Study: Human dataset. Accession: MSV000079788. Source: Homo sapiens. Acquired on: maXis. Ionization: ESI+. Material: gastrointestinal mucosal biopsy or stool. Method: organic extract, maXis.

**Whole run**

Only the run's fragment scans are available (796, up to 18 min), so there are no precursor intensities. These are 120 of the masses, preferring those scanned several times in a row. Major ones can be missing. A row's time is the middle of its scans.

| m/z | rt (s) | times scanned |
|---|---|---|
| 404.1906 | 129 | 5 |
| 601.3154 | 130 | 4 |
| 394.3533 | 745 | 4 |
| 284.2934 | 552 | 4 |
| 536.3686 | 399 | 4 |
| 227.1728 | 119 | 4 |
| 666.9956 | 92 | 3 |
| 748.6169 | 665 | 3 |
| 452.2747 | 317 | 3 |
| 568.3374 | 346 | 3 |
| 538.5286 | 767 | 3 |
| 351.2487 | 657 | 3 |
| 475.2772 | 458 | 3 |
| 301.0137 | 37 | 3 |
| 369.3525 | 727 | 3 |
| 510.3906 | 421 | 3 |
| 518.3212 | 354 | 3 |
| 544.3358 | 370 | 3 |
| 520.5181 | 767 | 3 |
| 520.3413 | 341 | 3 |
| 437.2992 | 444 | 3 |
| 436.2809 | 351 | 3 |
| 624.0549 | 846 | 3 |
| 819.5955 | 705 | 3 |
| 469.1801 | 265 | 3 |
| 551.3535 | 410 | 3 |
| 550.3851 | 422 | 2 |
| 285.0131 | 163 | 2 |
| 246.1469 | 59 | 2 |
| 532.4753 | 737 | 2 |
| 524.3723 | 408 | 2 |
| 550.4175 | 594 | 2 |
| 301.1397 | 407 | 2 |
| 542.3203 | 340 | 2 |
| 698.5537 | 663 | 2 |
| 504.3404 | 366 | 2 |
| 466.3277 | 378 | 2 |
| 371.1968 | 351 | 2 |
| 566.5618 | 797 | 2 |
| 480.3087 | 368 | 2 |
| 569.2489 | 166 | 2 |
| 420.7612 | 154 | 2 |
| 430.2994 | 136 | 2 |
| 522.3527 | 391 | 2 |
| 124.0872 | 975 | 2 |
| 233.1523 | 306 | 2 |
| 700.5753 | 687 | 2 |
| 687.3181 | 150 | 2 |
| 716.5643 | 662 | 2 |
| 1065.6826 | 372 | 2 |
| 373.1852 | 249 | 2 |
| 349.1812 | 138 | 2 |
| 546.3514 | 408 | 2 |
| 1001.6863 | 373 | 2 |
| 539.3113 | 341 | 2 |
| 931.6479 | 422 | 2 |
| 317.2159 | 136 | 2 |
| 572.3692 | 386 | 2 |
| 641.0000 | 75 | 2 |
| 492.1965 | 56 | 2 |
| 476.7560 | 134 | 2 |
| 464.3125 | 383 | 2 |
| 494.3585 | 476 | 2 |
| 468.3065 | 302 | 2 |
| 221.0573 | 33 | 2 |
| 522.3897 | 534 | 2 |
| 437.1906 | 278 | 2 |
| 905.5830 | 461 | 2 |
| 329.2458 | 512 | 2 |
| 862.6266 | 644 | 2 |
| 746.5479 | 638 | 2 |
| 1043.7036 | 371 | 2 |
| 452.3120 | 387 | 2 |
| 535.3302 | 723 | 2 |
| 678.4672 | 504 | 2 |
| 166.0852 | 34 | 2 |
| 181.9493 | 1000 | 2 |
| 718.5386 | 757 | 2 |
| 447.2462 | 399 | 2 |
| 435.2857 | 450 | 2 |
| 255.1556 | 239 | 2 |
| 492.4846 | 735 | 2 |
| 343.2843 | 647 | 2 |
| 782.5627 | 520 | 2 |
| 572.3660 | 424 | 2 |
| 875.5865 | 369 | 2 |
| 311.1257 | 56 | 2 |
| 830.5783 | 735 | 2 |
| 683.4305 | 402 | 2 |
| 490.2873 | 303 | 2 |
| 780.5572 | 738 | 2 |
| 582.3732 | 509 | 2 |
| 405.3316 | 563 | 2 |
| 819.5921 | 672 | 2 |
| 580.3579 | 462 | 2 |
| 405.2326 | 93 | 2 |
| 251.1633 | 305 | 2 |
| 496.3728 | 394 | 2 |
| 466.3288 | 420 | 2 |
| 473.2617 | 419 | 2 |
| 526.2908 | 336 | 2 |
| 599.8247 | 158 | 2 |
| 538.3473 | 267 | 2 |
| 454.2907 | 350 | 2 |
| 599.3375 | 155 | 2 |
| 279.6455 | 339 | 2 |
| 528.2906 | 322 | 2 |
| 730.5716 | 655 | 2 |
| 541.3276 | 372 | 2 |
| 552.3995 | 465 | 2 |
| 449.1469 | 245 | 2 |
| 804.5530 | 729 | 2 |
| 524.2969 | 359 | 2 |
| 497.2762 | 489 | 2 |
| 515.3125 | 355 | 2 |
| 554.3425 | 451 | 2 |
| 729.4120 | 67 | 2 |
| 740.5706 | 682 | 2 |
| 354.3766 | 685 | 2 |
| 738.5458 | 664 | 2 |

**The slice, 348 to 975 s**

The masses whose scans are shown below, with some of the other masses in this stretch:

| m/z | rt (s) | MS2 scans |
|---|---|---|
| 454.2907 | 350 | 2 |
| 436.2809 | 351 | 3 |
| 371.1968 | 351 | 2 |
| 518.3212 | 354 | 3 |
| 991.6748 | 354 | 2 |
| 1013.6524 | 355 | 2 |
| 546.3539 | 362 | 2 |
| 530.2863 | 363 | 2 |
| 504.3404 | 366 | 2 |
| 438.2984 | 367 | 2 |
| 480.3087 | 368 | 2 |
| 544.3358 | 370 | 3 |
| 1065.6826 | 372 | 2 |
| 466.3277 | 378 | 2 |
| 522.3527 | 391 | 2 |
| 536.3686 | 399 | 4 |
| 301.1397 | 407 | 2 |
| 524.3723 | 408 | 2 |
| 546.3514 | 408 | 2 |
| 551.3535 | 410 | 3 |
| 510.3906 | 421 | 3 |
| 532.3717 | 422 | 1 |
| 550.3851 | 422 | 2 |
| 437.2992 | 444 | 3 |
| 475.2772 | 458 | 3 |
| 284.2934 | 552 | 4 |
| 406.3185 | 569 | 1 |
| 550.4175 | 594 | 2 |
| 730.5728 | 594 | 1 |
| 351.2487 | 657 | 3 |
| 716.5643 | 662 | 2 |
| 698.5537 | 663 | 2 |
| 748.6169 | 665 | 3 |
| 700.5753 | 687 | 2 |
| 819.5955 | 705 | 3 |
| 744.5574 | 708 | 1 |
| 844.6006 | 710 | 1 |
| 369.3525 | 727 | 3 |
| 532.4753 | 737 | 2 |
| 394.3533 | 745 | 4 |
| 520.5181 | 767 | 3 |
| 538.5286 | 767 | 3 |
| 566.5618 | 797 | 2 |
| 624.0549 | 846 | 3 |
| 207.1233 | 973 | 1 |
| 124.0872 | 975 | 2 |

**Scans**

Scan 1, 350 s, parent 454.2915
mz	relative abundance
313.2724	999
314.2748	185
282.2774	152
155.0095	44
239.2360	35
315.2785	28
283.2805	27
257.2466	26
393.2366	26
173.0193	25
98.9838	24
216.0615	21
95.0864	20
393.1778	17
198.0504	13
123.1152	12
Fragments are those of a lysophosphatidylethanolamine. Mass fits LPE 16:0, C21H44NO7P, as [M+H]+.
Annotated peaks:
155.0095: C3H8O5P+
282.2774: C18H36NO+ loss of C3H9O6P
313.2724: C19H37O3+ loss of C2H8NO4P

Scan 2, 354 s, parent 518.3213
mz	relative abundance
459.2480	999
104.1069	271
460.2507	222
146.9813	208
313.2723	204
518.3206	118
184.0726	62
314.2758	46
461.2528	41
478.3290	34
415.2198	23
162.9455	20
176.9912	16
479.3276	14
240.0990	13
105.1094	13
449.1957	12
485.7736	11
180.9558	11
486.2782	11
Lipid LPC 16:0 (C24H50NO7P, [M+Na]+); chains and positions are not fixed.
Annotated peaks:
104.1069: C5H14NO+
146.9813: C2H5NaO4P+
313.2723: C19H37O3+
459.2480: C21H41NaO7P+ loss of C3H9N
518.3206: C24H50NNaO7P+ (precursor)

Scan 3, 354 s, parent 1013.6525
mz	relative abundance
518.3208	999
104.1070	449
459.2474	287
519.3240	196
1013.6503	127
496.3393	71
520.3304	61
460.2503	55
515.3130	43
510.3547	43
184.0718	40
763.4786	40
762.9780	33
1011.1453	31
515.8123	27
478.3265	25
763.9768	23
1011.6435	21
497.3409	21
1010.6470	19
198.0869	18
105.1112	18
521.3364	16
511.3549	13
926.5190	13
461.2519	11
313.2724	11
Comes out with scan 2, and the two masses fit one molecule, C24H50NO7P, as [M+Na]+ there and [2M+Na]+ here. That would make the ion C48H100N2NaO14P2+.
Annotated peaks:
104.1070: C5H14NO+

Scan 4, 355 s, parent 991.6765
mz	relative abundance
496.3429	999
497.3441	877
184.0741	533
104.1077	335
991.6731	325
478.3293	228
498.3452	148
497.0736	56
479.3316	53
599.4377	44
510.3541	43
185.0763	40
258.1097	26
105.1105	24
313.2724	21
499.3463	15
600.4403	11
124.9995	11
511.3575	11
Appears at about the same time as scan 2, and together they fit one molecule, C24H50NO7P, as [M+Na]+ there and [2M+H]+ here. So this ion is probably C48H101N2O14P2+.

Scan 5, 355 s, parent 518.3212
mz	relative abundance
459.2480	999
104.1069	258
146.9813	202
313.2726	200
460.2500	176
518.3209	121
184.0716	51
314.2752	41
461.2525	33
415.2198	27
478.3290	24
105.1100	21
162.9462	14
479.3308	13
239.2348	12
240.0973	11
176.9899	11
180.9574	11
Lipid LPC 16:0 (C24H50NO7P, [M+Na]+); chains and positions are not fixed.
Annotated peaks:
104.1069: C5H14NO+
146.9813: C2H5NaO4P+
313.2726: C19H37O3+
459.2480: C21H41NaO7P+ loss of C3H9N
518.3209: C24H50NNaO7P+ (precursor)

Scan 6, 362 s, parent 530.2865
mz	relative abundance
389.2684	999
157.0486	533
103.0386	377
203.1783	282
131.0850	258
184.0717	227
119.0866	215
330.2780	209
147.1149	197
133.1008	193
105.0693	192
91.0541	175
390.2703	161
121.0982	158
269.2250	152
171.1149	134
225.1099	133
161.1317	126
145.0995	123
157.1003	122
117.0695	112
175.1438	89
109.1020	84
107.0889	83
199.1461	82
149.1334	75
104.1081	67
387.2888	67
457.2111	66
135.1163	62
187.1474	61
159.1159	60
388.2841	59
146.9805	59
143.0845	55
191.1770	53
Ion formula C26H45NO8P+; adduct and structure open. Class: Glycerophospholipids.
Annotated peaks:
91.0541: C7H7+
103.0386: C4H7O3+
105.0693: C8H9+
117.0695: C9H9+
131.0850: C10H11+
133.1008: C10H13+
135.1163: C10H15+
143.0845: C11H11+
145.0995: C11H13+
157.0486: C7H9O4+
157.1003: C12H13+
159.1159: C12H15+
161.1317: C12H17+
171.1149: C13H15+
187.1474: C14H19+
199.1461: C15H19+
203.1783: C15H23+
225.1099: C12H17O4+
269.2250: C20H29+
330.2780: C22H36NO+
387.2888: C25H39O3+ loss of CH6NO5P
388.2841: C24H38NO3+ loss of C2H7O5P
389.2684: C24H37O4+ loss of C2H8NO4P

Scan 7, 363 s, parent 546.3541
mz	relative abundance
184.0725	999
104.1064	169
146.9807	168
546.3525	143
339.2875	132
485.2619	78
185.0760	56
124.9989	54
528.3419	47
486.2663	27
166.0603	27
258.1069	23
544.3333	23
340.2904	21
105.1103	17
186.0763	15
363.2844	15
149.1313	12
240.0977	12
Likely formula C28H52NO7P ([M+H]+, ion C28H53NO7P+). Class: Glycerophospholipids.
Annotated peaks:
104.1064: C5H14NO+
124.9989: C2H6O4P+
339.2875: C21H39O3+
528.3419: C28H51NO6P+ loss of H2O
546.3525: C28H53NO7P+ (precursor)

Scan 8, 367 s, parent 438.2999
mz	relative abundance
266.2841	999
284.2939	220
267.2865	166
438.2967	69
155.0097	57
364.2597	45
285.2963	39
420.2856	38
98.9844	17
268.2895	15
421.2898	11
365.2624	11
Likely formula C21H44NO6P ([M+H]+, ion C21H45NO6P+). Class: Glycerophospholipids.
Annotated peaks:
155.0097: C3H8O5P+
266.2841: C18H36N+ loss of C3H9O6P
284.2939: C18H38NO+ loss of C3H7O5P
364.2597: C18H39NO4P+ loss of C3H6O2
438.2967: C21H45NO6P+ (precursor)

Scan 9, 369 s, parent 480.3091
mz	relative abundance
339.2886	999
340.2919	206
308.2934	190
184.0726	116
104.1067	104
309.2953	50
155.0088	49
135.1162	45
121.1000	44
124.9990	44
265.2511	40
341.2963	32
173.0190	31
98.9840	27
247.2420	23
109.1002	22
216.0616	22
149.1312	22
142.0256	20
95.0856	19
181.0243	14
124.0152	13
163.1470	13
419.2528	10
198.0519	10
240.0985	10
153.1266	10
Ion formula C23H47NO7P+; adduct and structure open. Class: Glycerophospholipids.
Annotated peaks:
104.1067: C5H14NO+
121.1000: C9H13+
124.9990: C2H6O4P+
135.1162: C10H15+
155.0088: C3H8O5P+
265.2511: C18H33O+
308.2934: C20H38NO+ loss of C3H9O6P
339.2886: C21H39O3+ loss of C2H8NO4P

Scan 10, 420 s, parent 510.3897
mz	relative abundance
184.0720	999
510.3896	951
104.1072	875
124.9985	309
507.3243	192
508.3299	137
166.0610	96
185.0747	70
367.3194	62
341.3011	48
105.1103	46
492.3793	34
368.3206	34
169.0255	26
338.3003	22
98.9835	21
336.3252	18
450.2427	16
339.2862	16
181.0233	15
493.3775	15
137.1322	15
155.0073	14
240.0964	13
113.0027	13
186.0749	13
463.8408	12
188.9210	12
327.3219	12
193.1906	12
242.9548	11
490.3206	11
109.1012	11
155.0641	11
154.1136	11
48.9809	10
Level 3: C26H56NO6P | [M+H]+ | LPC O-18:0 or isomer. The spectrum gives chain length, not branching or attachment site. Belongs to ether lysophosphatidylcholine.
Annotated peaks:
104.1072: C5H14NO+
124.9985: C2H6O4P+
492.3793: C26H55NO5P+ loss of H2O
510.3896: C26H57NO6P+ (precursor)

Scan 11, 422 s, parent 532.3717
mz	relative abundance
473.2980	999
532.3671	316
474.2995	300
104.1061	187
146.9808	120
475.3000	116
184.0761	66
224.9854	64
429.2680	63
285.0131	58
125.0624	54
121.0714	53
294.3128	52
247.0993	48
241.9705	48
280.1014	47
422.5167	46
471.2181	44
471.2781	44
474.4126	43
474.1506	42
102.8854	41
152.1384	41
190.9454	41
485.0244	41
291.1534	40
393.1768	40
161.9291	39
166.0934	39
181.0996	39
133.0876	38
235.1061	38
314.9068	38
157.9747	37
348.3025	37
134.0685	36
Comes out with scan 10, and together they fit one molecule, C26H56NO6P, as [M+H]+ there and [M+Na]+ here. A weak lead: LPC O-18:0, C26H56NO6P, [M+Na]+.
Annotated peaks:
104.1061: C5H14NO+
146.9808: C2H5NaO4P+
294.3128: C20H40N+
473.2980: C23H47NaO6P+ loss of C3H9N
532.3671: C26H56NNaO6P+ (precursor)

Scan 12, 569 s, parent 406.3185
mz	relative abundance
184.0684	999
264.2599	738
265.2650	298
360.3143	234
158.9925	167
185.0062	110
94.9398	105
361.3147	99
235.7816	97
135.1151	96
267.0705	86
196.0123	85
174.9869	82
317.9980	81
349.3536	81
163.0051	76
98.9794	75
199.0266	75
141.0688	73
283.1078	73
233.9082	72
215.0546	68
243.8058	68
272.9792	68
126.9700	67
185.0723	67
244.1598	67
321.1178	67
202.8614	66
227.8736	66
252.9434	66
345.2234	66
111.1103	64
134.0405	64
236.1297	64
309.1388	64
Mass differences fit CH2O2 to 360.3143. Fragments with one fitting formula: 141.0688 C11H9+. No confident formula. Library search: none.

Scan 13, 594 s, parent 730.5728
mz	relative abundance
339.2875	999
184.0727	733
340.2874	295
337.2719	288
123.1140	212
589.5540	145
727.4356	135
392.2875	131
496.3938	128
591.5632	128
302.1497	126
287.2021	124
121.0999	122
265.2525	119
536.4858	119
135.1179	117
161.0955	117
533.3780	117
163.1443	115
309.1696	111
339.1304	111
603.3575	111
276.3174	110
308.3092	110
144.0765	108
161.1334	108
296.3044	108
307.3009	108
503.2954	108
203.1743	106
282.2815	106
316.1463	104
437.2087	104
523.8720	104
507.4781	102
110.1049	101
Best ion formula, uncertain: C41H81NO7P+. Class: Glycerophospholipids.
Annotated peaks:
121.0999: C9H13+
161.0955: C11H13O+
265.2525: C18H33O+
302.1497: C14H25NO4P+
337.2719: C21H37O3+
339.2875: C21H39O3+
507.4781: C33H63O3+
589.5540: C39H73O3+ loss of C2H8NO4P

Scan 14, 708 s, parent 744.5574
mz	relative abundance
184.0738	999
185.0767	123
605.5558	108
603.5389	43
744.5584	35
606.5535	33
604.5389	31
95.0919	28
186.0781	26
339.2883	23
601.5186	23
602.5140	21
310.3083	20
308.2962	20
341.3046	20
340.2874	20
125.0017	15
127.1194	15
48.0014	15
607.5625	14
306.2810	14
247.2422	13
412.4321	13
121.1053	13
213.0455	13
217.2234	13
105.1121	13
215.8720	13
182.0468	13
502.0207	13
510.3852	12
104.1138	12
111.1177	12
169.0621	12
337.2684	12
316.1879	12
Likely formula C41H78NO8P ([M+H]+, ion C41H79NO8P+). Class: Glycerophospholipids.

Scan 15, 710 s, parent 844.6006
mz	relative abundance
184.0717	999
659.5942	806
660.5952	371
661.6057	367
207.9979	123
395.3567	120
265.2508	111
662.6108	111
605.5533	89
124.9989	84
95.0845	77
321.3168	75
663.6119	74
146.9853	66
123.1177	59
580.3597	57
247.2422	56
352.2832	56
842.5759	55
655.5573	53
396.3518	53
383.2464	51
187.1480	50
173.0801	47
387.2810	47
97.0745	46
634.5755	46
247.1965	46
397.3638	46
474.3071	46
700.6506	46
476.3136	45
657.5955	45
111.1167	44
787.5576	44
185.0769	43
Likely formula C46H86NO10P ([M+H]+, ion C46H87NO10P+). Class: Glycerophospholipids.
Annotated peaks:
95.0845: C7H11+
111.1167: C8H15+
124.9989: C2H6O4P+
173.0801: C8H13O4+
187.1480: C14H19+
247.2422: C18H31+
265.2508: C18H33O+
352.2832: C21H38NO3+
397.3638: C25H49O3+
476.3136: C24H47NO6P+
580.3597: C28H55NO9P+
634.5755: C40H76NO4+
659.5942: C43H79O4+ loss of C3H8NO6P

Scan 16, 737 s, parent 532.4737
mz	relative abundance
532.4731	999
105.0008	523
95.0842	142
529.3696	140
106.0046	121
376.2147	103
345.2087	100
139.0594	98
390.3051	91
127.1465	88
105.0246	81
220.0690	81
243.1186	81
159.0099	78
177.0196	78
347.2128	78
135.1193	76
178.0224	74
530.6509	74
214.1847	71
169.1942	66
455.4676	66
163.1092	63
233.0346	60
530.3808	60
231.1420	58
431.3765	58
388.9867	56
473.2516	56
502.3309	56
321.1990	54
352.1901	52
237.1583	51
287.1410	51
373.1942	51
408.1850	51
Fragments with one fitting formula: 169.1942 C12H25+, 127.1465 C9H19+. No confident formula. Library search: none.

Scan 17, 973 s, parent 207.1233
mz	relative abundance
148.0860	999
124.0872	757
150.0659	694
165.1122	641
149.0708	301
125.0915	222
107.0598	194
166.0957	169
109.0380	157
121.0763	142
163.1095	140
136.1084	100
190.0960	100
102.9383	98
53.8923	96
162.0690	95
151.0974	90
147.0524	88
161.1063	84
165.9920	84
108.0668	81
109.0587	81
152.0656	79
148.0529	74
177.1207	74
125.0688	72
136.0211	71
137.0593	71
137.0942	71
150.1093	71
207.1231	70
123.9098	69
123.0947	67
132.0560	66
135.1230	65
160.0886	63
Best ion formula, uncertain: C10H15N4O+.
Annotated peaks:
107.0598: C6H7N2+ loss of C4H8N2O
121.0763: C7H9N2+ loss of C3H6N2O
124.0872: C6H10N3+ loss of C4H5NO
148.0860: C8H10N3+ loss of C2H5NO
149.0708: C8H9N2O+ loss of C2H6N2
150.0659: C7H8N3O+ loss of C3H7N
151.0974: C7H11N4+ loss of C3H4O
163.1095: C9H13N3+•
165.1122: C8H13N4+ loss of C2H2O
166.0957: C8H12N3O+ loss of C2H3N
190.0960: C10H12N3O+ loss of NH3
207.1231: C10H15N4O+ (precursor)

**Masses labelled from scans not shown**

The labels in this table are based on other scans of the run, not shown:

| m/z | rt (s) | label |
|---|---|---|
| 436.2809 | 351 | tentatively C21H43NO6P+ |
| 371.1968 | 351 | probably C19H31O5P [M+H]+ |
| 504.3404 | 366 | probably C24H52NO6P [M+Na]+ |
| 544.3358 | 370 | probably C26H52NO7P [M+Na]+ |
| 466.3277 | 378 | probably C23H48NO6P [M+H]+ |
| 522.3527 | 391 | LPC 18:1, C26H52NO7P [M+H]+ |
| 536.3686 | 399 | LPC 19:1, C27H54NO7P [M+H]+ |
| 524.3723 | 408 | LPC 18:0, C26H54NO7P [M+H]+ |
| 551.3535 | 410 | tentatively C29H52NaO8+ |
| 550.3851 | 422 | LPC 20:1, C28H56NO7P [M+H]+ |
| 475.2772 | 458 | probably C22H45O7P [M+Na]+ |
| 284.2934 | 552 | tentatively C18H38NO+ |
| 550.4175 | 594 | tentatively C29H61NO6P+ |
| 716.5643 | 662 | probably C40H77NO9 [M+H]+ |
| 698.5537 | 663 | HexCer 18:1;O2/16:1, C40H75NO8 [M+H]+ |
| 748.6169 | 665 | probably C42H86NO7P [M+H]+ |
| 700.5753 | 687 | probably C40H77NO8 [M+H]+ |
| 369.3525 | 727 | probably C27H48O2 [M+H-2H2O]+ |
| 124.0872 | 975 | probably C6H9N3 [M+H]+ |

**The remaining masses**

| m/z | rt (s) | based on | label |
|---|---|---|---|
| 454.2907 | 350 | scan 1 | LPE 16:0, C21H44NO7P [M+H]+ |
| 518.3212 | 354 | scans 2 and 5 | LPC 16:0, C24H50NO7P [M+Na]+ |
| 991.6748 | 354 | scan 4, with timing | probably [2M+H]+ of the molecule that gives 518.3212 (LPC 16:0) |
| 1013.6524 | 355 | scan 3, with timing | probably [2M+Na]+ of the molecule that gives 518.3212 (LPC 16:0) |
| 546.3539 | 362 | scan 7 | probably C28H52NO7P [M+H]+ |
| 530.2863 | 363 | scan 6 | C26H45NO8P+ |
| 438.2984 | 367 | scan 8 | probably C21H44NO6P [M+H]+ |
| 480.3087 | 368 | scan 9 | C23H47NO7P+ |
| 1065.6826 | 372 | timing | probably [2M+Na]+ of the molecule that gives 544.3358 (C26H52NO7P) |
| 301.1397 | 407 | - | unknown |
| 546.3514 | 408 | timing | probably [M+Na]+ of the molecule that gives 524.3723 (LPC 18:0) |
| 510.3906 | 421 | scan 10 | tentatively LPC O-18:0 or an isomer, C26H56NO6P [M+H]+ |
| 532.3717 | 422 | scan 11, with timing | probably [M+Na]+ of the molecule that gives 510.3906 (tentatively LPC O-18:0 or an isomer) |
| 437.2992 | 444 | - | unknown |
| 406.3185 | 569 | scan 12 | unknown |
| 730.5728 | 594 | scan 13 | tentatively C41H81NO7P+ |
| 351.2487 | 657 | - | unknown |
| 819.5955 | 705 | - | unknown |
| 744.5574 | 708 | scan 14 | probably C41H78NO8P [M+H]+ |
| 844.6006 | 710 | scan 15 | probably C46H86NO10P [M+H]+ |
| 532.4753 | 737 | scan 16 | unknown |
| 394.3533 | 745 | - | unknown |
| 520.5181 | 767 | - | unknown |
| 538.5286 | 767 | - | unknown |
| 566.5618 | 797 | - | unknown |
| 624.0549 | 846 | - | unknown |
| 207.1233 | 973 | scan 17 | tentatively C10H15N4O+ |

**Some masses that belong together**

- At 354 s, 3 masses probably come from one molecule, LPC 16:0 (C24H50NO7P): 518.3212 [M+Na]+, 991.6748 [2M+H]+ and 1013.6524 [2M+Na]+.
- At 370 s, 2 masses probably come from one molecule, C26H52NO7P: 544.3358 [M+Na]+ and 1065.6826 [2M+Na]+.
- At 408 s, 2 masses probably come from one molecule, LPC 18:0 (C26H54NO7P): 524.3723 [M+H]+ and 546.3514 [M+Na]+.
- At 421 s, 2 masses probably come from one molecule, tentatively LPC O-18:0 or an isomer (C26H56NO6P): 510.3906 [M+H]+ and 532.3717 [M+Na]+.